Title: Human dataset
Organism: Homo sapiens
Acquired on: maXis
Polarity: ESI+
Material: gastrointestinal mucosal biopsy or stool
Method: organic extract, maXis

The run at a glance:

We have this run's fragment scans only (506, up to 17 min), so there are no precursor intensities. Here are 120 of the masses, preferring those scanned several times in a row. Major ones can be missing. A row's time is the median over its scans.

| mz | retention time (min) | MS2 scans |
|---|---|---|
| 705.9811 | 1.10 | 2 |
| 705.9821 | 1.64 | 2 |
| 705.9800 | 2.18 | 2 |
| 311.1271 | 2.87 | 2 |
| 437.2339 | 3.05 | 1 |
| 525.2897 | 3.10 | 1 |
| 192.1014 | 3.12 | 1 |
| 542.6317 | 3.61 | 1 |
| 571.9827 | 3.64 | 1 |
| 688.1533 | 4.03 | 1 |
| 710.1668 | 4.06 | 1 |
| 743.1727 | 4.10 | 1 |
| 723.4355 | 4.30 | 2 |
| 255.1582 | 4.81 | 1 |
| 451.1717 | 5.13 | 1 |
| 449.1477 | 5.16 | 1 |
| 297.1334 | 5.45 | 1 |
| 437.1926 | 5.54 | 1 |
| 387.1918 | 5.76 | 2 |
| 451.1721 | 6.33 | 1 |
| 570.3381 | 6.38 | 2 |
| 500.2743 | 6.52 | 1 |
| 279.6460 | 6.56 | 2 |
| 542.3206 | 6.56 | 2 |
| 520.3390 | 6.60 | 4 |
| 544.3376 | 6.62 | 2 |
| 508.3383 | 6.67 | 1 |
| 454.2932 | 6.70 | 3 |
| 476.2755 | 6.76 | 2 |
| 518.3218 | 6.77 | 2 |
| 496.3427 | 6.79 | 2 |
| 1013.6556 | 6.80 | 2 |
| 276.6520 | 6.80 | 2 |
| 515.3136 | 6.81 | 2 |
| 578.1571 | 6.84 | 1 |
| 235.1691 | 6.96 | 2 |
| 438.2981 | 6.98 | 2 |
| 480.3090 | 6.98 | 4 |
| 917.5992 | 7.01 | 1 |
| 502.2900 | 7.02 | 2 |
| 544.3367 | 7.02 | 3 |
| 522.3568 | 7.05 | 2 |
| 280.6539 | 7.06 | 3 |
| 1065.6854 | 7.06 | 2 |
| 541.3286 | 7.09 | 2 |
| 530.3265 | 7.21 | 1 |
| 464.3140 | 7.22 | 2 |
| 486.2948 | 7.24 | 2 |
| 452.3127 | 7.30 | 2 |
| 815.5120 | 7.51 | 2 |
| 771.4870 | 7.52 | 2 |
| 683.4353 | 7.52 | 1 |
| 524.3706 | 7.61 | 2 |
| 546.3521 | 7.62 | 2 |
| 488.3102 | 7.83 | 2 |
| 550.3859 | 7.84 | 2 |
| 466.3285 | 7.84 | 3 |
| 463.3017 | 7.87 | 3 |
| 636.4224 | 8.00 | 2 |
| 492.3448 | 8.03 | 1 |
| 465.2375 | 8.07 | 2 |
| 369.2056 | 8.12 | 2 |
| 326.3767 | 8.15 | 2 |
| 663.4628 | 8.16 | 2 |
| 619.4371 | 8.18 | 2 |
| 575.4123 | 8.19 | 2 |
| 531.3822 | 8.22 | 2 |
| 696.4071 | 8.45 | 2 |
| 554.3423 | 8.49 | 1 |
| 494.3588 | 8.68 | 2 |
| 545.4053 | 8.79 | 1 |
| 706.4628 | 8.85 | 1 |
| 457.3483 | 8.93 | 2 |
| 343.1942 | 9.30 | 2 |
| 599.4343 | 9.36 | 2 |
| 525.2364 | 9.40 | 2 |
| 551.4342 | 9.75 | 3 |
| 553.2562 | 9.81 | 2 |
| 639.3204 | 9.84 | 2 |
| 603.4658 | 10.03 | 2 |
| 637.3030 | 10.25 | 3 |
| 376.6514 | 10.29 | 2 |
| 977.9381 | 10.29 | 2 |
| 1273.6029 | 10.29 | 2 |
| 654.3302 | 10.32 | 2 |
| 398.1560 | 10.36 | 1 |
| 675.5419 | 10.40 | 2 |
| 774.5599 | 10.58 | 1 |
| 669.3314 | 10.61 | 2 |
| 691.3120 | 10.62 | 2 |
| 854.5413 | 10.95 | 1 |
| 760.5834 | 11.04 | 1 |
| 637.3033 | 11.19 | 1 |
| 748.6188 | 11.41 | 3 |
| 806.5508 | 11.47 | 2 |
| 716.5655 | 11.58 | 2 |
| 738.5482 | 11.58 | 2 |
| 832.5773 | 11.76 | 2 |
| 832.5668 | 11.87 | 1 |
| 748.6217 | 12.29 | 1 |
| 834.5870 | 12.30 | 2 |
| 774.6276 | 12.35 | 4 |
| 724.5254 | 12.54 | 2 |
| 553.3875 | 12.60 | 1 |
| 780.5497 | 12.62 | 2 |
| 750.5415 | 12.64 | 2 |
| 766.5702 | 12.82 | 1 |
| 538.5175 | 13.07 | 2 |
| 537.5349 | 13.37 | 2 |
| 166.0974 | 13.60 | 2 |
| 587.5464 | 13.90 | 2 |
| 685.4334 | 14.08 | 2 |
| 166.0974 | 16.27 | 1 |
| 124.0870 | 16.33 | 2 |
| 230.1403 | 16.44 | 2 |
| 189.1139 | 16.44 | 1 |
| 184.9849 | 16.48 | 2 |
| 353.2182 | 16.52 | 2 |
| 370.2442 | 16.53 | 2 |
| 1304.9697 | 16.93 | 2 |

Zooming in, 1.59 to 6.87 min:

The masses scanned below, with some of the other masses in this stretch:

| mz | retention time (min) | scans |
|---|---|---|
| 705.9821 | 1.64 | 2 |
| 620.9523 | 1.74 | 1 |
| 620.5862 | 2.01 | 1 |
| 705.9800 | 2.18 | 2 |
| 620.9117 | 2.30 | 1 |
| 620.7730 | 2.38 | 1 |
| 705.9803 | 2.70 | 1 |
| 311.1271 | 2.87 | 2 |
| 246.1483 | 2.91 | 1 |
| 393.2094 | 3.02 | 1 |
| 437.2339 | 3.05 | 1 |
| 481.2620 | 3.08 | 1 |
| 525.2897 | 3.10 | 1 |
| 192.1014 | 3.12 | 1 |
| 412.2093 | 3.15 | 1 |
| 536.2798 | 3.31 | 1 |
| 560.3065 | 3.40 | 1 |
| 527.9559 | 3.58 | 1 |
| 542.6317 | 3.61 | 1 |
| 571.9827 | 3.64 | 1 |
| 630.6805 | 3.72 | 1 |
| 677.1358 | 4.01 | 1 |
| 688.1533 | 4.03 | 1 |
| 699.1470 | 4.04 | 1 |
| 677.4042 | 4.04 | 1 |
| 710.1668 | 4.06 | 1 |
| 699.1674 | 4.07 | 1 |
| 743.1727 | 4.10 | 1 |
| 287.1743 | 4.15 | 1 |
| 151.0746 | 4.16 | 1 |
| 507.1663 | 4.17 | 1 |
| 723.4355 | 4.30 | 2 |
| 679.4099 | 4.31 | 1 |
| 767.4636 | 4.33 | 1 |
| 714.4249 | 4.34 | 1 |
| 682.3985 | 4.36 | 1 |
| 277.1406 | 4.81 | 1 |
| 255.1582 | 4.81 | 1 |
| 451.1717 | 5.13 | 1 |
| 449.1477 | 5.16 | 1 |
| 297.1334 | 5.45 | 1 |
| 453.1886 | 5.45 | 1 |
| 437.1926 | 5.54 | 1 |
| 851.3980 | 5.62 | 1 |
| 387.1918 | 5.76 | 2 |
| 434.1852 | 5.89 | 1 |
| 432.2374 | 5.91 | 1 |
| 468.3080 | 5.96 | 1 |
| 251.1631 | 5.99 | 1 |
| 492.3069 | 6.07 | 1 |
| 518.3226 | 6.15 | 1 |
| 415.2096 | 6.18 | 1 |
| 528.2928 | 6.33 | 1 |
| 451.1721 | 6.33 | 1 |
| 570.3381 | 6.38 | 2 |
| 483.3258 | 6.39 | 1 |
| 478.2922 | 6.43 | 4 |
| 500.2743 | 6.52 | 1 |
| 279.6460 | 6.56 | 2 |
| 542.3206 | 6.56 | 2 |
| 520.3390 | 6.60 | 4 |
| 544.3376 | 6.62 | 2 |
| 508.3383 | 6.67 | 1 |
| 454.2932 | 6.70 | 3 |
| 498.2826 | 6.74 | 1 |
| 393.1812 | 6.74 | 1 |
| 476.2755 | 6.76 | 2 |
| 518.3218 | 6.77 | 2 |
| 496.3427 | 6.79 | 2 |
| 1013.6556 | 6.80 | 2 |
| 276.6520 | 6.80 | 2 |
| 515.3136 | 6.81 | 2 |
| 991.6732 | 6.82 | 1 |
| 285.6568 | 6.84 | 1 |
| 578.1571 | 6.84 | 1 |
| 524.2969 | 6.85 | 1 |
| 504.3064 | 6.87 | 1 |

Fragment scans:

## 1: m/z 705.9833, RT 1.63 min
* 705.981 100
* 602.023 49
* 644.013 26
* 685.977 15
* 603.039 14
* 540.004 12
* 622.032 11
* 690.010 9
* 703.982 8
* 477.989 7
Neutral losses: HF to 685.977.

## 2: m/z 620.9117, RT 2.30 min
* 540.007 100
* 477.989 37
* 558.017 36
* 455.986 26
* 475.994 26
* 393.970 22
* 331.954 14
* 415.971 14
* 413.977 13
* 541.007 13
Reads as inorganic or metal-containing ion.

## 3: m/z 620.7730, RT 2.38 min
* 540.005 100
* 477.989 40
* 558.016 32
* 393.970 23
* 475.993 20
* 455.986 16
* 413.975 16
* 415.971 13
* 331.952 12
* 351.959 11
Reads as inorganic or metal-containing ion.

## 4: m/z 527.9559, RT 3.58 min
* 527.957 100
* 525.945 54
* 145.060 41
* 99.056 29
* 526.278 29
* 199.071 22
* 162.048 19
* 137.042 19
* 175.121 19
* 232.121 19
Small ions: 99.056 C4H7N2O+.

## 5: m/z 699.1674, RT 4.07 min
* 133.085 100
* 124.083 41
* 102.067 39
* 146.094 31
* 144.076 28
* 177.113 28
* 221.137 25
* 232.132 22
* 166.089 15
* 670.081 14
Best ion formula, uncertain: C34H31N6O7S2+.
Chance of each structure for C34H30N6O7S2 [M+H]+: CCC(C1=C(O)CC(CC)(c2cccc(NS(=O)(=O)c3ccc(C#N)cn3)c2)OC1=O)c1cccc(NS(=O)(=O)c2ccc(C#N)cn2)c1 23% | CCC(c1cccc(NS(=O)(=O)c2ccc(C#N)cn2)c1)C1C(=O)CC(CC)(c2cccc(NS(=O)(=O)c3ccc(C#N)cn3)c2)OC1=O 13% | none of these 64%
Fragment ions: m/z 144.076 C5H10N3O2+ | m/z 166.089 C6H16NO2S+ | m/z 232.132 C14H18NO2+

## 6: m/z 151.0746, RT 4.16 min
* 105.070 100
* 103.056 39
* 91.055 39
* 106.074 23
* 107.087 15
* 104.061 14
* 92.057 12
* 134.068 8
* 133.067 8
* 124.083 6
Neutral losses: CH2O2 to 105.070. Small ions: 105.070 C8H9+, 91.055 C7H7+. Possible markers: 91.055 (benzyl or tropylium).

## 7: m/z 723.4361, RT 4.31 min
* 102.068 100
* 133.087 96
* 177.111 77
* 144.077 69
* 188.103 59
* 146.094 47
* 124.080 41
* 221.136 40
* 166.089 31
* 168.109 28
[M+H]+ of C32H66O17; probably HO-PEG16-OH, OCCOCCOCCOCCOCCOCCOCCOCCOCCOCCOCCOCCOCCOCCOCCOCCO or a near isomer.
Chance of each structure for C32H66O17 [M+H]+: HO-PEG16-OH, OCCOCCOCCOCCOCCOCCOCCOCCOCCOCCOCCOCCOCCOCCOCCOCCO 42% | none of these 58%
Fragment ions: m/z 133.087 C6H13O3+ | m/z 177.111 C8H17O4+ | m/z 221.136 C10H21O5+

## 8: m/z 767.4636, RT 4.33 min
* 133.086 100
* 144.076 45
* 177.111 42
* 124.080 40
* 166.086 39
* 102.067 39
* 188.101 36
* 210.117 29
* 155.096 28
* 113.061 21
[M+H]+ of C34H70O18; best candidate, uncertain: HO-PEG17-OH, OCCOCCOCCOCCOCCOCCOCCOCCOCCOCCOCCOCCOCCOCCOCCOCCOCCO. Much of the strong signal is not assigned to this ion.

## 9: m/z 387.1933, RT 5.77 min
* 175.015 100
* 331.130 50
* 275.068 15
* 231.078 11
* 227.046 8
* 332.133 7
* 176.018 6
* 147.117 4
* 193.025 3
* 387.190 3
Best ion formula, uncertain: C19H32O6P+.
Chance of each structure for C19H31O6P [M+H]+: CC(C)(C)c1ccc(OP2(=O)OCC(CO)(CO)CO2)c(C(C)(C)C)c1 (in silico) 18% | none of these 82%
Fragment ions: m/z 175.015 C6H8O4P+ | m/z 227.046 C10H12O4P+ (loss of C9H20O2) | m/z 231.078 C10H16O4P+ (loss of C9H16O2) | m/z 275.068 C11H16O6P+ (loss of C8H16) | m/z 331.130 C15H24O6P+ (loss of C4H8) | m/z 387.190 precursor

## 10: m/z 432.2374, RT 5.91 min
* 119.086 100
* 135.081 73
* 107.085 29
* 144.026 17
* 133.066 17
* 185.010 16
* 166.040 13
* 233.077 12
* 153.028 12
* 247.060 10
Best ion formula, uncertain: C24H34NO6+.
Fragment ions: m/z 107.085 C8H11+ | m/z 119.086 C9H11+ | m/z 133.066 C9H9O+ | m/z 135.081 C9H11O+ | m/z 247.060 C13H11O5+ (loss of C11H23NO)

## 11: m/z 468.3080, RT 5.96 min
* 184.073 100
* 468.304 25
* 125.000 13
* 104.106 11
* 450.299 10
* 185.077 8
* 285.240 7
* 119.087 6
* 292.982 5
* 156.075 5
Fragments are those of a lysophosphatidylcholine. Mass fits LPC 14:0, C22H46NO7P, as [M+H]+.
Fragment ions: m/z 104.106 C5H14NO+ | m/z 125.000 C2H6O4P+ | m/z 285.240 C17H33O3+ (loss of C5H14NO4P) | m/z 450.299 C22H45NO6P+ (loss of H2O) | m/z 468.304 precursor

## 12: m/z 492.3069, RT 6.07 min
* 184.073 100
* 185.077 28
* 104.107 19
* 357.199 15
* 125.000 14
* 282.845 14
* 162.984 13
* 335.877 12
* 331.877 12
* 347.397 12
Fragments are those of a lysophosphatidylcholine. Mass fits LPC 16:2, C24H46NO7P, as [M+H]+.
Fragment ions: m/z 104.107 C5H14NO+ | m/z 125.000 C2H6O4P+

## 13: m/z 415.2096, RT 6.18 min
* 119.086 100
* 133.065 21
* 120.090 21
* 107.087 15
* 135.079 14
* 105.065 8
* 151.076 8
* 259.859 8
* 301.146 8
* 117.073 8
Ion C24H31O6+, likely [M+H]+ of C24H30O6; structure open.
Chance of each structure for C24H30O6 [M+H]+: Dimethyldibenzylidene sorbitol, Cc1ccc(C2OC3COC(c4ccc(C)c(C)c4)OC3C(C(O)CO)O2)cc1C 10% | CCc1ccc(C2OC3COC(c4ccc(CC)cc4)OC3C(C(O)CO)O2)cc1 6% | none of these 84%
Fragment ions: m/z 119.086 C9H11+ | m/z 133.065 C9H9O+ | m/z 135.079 C9H11O+ | m/z 151.076 C9H11O2+

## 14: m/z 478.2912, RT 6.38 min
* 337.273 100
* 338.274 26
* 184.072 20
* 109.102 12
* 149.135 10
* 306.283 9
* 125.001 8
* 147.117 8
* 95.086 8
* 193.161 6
Composition C23H45NO7P+; not identified further. Class: Glycerophospholipids.
Fragment ions: m/z 95.086 C7H11+ | m/z 109.102 C8H13+ | m/z 125.001 C2H6O4P+ | m/z 147.117 C11H15+ | m/z 337.273 C21H37O3+ (loss of C2H8NO4P)

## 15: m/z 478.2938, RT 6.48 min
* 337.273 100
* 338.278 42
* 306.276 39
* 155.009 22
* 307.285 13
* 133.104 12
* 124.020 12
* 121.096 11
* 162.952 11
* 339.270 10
Best ion formula, uncertain: C23H45NO7P+. Class: Glycerophospholipids.
Fragment ions: m/z 155.009 C3H8O5P+ | m/z 306.276 C20H36NO+ (loss of C3H9O6P) | m/z 337.273 C21H37O3+ (loss of C2H8NO4P)

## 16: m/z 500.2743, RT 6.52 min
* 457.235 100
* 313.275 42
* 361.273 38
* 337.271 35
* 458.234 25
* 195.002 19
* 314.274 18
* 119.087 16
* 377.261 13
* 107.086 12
A weak lead: LPE 18:2, C23H44NO7P, [M+Na]+.
Fragment ions: m/z 107.086 C8H11+ | m/z 195.002 C3H9NaO6P+ | m/z 457.235 C21H39NaO7P+ (loss of C2H5N)

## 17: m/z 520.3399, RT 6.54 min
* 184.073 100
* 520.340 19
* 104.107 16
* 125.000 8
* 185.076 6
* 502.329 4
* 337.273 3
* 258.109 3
Level 3: LPC 18:2 | C26H50NO7P | [M+H]+.
Fragment ions: m/z 104.107 C5H14NO+ | m/z 125.000 C2H6O4P+ | m/z 502.329 C26H49NO6P+ (loss of H2O) | m/z 520.340 precursor

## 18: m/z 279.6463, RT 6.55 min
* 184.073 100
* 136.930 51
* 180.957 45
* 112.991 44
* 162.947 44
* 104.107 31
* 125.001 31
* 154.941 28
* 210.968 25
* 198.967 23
No annotation.

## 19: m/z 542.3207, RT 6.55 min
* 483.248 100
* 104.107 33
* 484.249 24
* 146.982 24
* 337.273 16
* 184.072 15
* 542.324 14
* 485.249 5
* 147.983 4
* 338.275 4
Elutes with scan 17, and together they fit one molecule, C26H50NO7P, as [M+H]+ there and [M+Na]+ here. That would make the ion C26H50NNaO7P+.
Fragment ions: m/z 104.107 C5H14NO+ | m/z 146.982 C2H5NaO4P+ | m/z 483.248 C23H41NaO7P+ (loss of C3H9N) | m/z 542.324 precursor

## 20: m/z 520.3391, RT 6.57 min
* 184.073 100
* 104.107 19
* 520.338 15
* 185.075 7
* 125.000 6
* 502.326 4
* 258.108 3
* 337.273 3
LPC 18:2, C26H50NO7P, [M+H]+; lysophosphatidylcholine by its class-specific fragments.
Fragment ions: m/z 104.107 C5H14NO+ | m/z 125.000 C2H6O4P+ | m/z 520.338 precursor

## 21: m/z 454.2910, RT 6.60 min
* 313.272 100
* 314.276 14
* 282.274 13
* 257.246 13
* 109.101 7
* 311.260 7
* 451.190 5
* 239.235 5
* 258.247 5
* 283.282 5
Lipid: LPE 16:0 (C21H44NO7P, [M+H]+).
Fragment ions: m/z 109.101 C8H13+ | m/z 239.235 C16H31O+ | m/z 257.246 C16H33O2+ (loss of C5H12NO5P) | m/z 311.260 C19H35O3+ | m/z 313.272 C19H37O3+ (loss of C2H8NO4P)

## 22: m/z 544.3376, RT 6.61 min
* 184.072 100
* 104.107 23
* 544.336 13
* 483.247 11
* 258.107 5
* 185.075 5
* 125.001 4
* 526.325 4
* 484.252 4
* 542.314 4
LPC 20:4, C28H50NO7P, [M+H]+; lysophosphatidylcholine by its class-specific fragments.
Fragment ions: m/z 104.107 C5H14NO+ | m/z 526.325 C28H49NO6P+ (loss of H2O) | m/z 544.336 precursor

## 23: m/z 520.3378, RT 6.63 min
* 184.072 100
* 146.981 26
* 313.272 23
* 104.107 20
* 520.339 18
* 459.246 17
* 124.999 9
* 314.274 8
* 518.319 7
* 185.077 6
Ion C26H51NO7P+, likely [M+H]+ of C26H50NO7P; structure open. Class: Glycerophospholipids.
Fragment ions: m/z 104.107 C5H14NO+ | m/z 124.999 C2H6O4P+ | m/z 313.272 C19H37O3+ | m/z 520.339 precursor

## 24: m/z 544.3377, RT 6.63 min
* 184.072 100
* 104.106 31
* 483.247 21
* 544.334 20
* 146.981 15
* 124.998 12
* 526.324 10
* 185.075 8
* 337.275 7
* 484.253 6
Lipid LPC 20:4 (C28H50NO7P, [M+H]+); chains and positions are not fixed.
Fragment ions: m/z 104.106 C5H14NO+ | m/z 124.998 C2H6O4P+ | m/z 337.275 C21H37O3+ | m/z 526.324 C28H49NO6P+ (loss of H2O) | m/z 544.334 precursor

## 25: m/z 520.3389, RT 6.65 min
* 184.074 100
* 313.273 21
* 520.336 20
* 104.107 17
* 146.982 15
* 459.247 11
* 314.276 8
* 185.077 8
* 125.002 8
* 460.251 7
Ion C26H51NO7P+, likely [M+H]+ of C26H50NO7P; structure open. Class: Glycerophospholipids.
Fragment ions: m/z 104.107 C5H14NO+ | m/z 313.273 C19H37O3+ | m/z 520.336 precursor

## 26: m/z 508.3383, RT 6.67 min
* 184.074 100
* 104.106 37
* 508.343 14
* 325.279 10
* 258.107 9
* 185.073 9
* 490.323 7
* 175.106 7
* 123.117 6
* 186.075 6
Probably LPC 17:1, C25H50NO7P, as [M+H]+.
Fragment ions: m/z 104.106 C5H14NO+ | m/z 123.117 C9H15+ | m/z 186.075 C8H12NO4+ | m/z 508.343 precursor

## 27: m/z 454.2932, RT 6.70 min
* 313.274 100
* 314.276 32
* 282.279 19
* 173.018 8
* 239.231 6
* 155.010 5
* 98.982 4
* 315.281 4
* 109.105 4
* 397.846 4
LPE 16:0, C21H44NO7P, [M+H]+; lysophosphatidylethanolamine by its class-specific fragments.
Fragment ions: m/z 155.010 C3H8O5P+ | m/z 282.279 C18H36NO+ (loss of C3H9O6P) | m/z 313.274 C19H37O3+ (loss of C2H8NO4P)

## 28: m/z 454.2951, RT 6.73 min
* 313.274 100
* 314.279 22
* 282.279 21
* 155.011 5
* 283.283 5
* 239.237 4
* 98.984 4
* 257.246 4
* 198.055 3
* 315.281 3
LPE 16:0, C21H44NO7P, [M+H]+ (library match). Branching and the place of the chain on the backbone are not determined. Belongs to lysophosphatidylethanolamine.
Fragment ions: m/z 155.011 C3H8O5P+ | m/z 239.237 C16H31O+ | m/z 257.246 C16H33O2+ (loss of C5H12NO5P) | m/z 282.279 C18H36NO+ (loss of C3H9O6P) | m/z 313.274 C19H37O3+ (loss of C2H8NO4P)

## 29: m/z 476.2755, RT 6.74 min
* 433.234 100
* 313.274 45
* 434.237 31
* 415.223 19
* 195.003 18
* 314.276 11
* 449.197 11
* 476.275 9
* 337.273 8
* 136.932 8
Elutes with scan 21, and the two masses fit one molecule, C21H44NO7P, as [M+H]+ there and [M+Na]+ here. Probably LPE 16:0, C21H44NO7P, as [M+Na]+.
Fragment ions: m/z 195.003 C3H9NaO6P+ | m/z 313.274 C19H37O3+ (loss of C2H7NNaO4P) | m/z 415.223 C19H37NaO6P+ (loss of C2H7NO) | m/z 433.234 C19H39NaO7P+ (loss of C2H5N) | m/z 476.275 precursor

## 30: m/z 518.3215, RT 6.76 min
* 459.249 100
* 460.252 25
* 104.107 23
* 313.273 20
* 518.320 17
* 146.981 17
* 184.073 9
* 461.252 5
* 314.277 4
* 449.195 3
Lipid LPC 16:0 (C24H50NO7P, [M+Na]+); chains and positions are not fixed.
Fragment ions: m/z 104.107 C5H14NO+ | m/z 146.981 C2H5NaO4P+ | m/z 313.273 C19H37O3+ | m/z 459.249 C21H41NaO7P+ (loss of C3H9N) | m/z 518.320 precursor

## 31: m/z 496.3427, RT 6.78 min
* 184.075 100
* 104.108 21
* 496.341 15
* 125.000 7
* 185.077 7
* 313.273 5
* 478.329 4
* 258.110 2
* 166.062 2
Comes out with scan 30, and together they fit one molecule, C24H50NO7P, as [M+Na]+ there and [M+H]+ here. So this ion is probably C24H51NO7P+.
Fragment ions: m/z 104.108 C5H14NO+ | m/z 125.000 C2H6O4P+ | m/z 313.273 C19H37O3+ (loss of C5H14NO4P) | m/z 478.329 C24H49NO6P+ (loss of H2O) | m/z 496.341 precursor

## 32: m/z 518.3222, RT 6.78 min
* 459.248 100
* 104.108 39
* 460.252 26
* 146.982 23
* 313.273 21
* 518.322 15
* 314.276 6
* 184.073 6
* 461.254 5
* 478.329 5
Lipid LPC 16:0 (C24H50NO7P, [M+Na]+); chains and positions are not fixed.
Fragment ions: m/z 104.108 C5H14NO+ | m/z 146.982 C2H5NaO4P+ | m/z 313.273 C19H37O3+ | m/z 459.248 C21H41NaO7P+ (loss of C3H9N) | m/z 518.322 precursor

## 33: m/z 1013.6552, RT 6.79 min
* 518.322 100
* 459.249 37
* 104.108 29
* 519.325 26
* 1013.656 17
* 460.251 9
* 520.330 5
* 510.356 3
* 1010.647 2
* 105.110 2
Elutes with scan 30, and the two masses fit one molecule, C24H50NO7P, as [M+Na]+ there and [2M+Na]+ here. So this ion is probably C48H100N2NaO14P2+.
Fragment ions: m/z 104.108 C5H14NO+

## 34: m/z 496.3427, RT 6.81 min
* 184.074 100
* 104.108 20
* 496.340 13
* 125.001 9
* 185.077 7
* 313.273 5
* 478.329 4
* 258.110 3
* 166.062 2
Appears at about the same time as scan 30, and the two masses fit one molecule, C24H50NO7P, as [M+Na]+ there and [M+H]+ here. The ion is then C24H51NO7P+.
Fragment ions: m/z 104.108 C5H14NO+ | m/z 125.001 C2H6O4P+ | m/z 313.273 C19H37O3+ (loss of C5H14NO4P) | m/z 496.340 precursor

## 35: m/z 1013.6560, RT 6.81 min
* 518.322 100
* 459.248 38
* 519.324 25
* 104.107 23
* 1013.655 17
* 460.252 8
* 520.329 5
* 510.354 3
Comes out with scan 30, and the two masses fit one molecule, C24H50NO7P, as [M+Na]+ there and [2M+Na]+ here. The ion is then C48H100N2NaO14P2+.
Fragment ions: m/z 104.107 C5H14NO+

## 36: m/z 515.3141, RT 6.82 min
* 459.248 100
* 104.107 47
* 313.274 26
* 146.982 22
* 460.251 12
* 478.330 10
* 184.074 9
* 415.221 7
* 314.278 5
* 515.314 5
Neutral losses: C4H8 to 459.248. Small ions: 104.107 C5H14NO+. Possible markers: 104.107 (choline).

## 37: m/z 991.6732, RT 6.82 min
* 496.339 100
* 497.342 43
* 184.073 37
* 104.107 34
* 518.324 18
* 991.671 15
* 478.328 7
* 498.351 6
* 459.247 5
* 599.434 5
Appears at about the same time as scan 30, and together they fit one molecule, C24H50NO7P, as [M+Na]+ there and [2M+H]+ here. So this ion is probably C48H101N2O14P2+.
Fragment ions: m/z 104.107 C5H14NO+ | m/z 991.671 precursor

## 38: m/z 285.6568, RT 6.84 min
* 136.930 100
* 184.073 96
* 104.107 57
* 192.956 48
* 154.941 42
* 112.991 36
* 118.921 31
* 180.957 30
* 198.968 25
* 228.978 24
No annotation.

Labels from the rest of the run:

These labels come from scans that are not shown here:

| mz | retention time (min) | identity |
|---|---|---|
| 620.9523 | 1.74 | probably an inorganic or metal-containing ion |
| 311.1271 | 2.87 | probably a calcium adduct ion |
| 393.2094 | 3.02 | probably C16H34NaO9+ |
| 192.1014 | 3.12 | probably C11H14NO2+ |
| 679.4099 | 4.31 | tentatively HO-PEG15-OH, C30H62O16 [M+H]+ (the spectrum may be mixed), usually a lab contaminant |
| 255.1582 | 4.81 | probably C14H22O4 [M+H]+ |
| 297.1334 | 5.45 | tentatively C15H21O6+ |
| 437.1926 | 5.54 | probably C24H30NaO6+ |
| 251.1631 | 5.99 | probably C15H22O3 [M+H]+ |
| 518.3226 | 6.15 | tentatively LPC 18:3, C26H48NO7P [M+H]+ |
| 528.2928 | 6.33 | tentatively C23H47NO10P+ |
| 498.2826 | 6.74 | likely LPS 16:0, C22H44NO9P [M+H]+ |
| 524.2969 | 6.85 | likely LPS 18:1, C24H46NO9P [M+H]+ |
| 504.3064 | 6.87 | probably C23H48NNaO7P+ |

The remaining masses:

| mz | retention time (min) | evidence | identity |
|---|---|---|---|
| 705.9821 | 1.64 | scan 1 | unknown |
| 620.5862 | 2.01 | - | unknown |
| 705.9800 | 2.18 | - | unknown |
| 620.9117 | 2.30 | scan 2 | probably an inorganic or metal-containing ion |
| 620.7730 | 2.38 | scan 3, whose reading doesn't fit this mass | unknown |
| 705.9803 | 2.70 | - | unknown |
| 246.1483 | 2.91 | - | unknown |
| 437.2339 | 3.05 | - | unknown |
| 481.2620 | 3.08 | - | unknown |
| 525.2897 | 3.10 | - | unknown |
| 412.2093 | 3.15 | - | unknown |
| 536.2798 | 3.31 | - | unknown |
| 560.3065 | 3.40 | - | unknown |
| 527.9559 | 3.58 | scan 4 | unknown |
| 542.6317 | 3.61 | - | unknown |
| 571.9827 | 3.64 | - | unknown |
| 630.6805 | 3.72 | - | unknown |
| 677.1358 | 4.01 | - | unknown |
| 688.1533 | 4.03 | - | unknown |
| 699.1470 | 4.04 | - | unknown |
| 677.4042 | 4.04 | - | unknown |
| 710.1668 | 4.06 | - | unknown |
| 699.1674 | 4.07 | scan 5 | tentatively C34H31N6O7S2+ |
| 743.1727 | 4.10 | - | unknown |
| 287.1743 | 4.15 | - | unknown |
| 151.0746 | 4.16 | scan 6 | unknown |
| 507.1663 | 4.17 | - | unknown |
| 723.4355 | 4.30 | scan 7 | likely HO-PEG16-OH or an isomer, C32H66O17 [M+H]+, usually a lab contaminant |
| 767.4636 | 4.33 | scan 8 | tentatively HO-PEG17-OH, C34H70O18 [M+H]+ (the spectrum may be mixed), usually a lab contaminant |
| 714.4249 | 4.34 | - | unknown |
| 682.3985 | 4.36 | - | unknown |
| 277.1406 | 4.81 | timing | probably [M+Na]+ of the molecule that gives 255.1582 (C14H22O4) |
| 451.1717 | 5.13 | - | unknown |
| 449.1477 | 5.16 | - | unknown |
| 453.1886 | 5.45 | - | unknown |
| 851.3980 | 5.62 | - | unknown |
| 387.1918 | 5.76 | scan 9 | tentatively C19H32O6P+ |
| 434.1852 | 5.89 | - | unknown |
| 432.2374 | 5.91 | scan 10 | tentatively C24H34NO6+ |
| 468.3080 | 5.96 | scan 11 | LPC 14:0, C22H46NO7P [M+H]+ |
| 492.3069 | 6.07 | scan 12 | LPC 16:2, C24H46NO7P [M+H]+ |
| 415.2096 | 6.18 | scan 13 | probably C24H30O6 [M+H]+ |
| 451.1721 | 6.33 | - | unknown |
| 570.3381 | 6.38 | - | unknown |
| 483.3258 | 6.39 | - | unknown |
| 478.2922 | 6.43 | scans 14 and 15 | C23H45NO7P+ |
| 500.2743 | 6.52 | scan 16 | tentatively LPE 18:2, C23H44NO7P [M+Na]+ |
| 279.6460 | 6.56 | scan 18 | unknown |
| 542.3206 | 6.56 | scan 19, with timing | probably [M+Na]+ of the molecule that gives 520.3390 (LPC 18:2) |
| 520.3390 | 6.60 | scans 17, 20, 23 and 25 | LPC 18:2, C26H50NO7P [M+H]+ |
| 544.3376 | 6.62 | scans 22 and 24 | LPC 20:4, C28H50NO7P [M+H]+ |
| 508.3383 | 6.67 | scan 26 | likely LPC 17:1, C25H50NO7P [M+H]+ |
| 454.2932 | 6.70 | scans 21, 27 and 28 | LPE 16:0, C21H44NO7P [M+H]+ |
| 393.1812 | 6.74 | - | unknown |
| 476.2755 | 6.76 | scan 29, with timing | probably [M+Na]+ of the molecule that gives 454.2932 (LPE 16:0) |
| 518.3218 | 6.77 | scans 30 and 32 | LPC 16:0, C24H50NO7P [M+Na]+ |
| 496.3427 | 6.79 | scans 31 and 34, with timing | probably [M+H]+ of the molecule that gives 518.3218 (LPC 16:0) |
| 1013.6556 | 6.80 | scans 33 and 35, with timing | probably [2M+Na]+ of the molecule that gives 518.3218 (LPC 16:0) |
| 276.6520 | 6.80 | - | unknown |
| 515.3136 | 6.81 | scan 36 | unknown |
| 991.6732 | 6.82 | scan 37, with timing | probably [2M+H]+ of the molecule that gives 518.3218 (LPC 16:0) |
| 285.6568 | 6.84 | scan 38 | unknown |
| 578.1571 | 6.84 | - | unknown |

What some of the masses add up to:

- At 4.81 min, 2 masses probably come from one molecule, C14H22O4: 255.1582 [M+H]+ and 277.1406 [M+Na]+.
- At 6.60 min, 2 masses probably come from one molecule, LPC 18:2 (C26H50NO7P): 520.3390 [M+H]+ and 542.3206 [M+Na]+.
- At 6.70 min, 2 masses probably come from one molecule, LPE 16:0 (C21H44NO7P): 454.2932 [M+H]+ and 476.2755 [M+Na]+.
- At 6.77 min, 4 masses probably come from one molecule, LPC 16:0 (C24H50NO7P): 518.3218 [M+Na]+, 496.3427 [M+H]+, 991.6732 [2M+H]+ and 1013.6556 [2M+Na]+.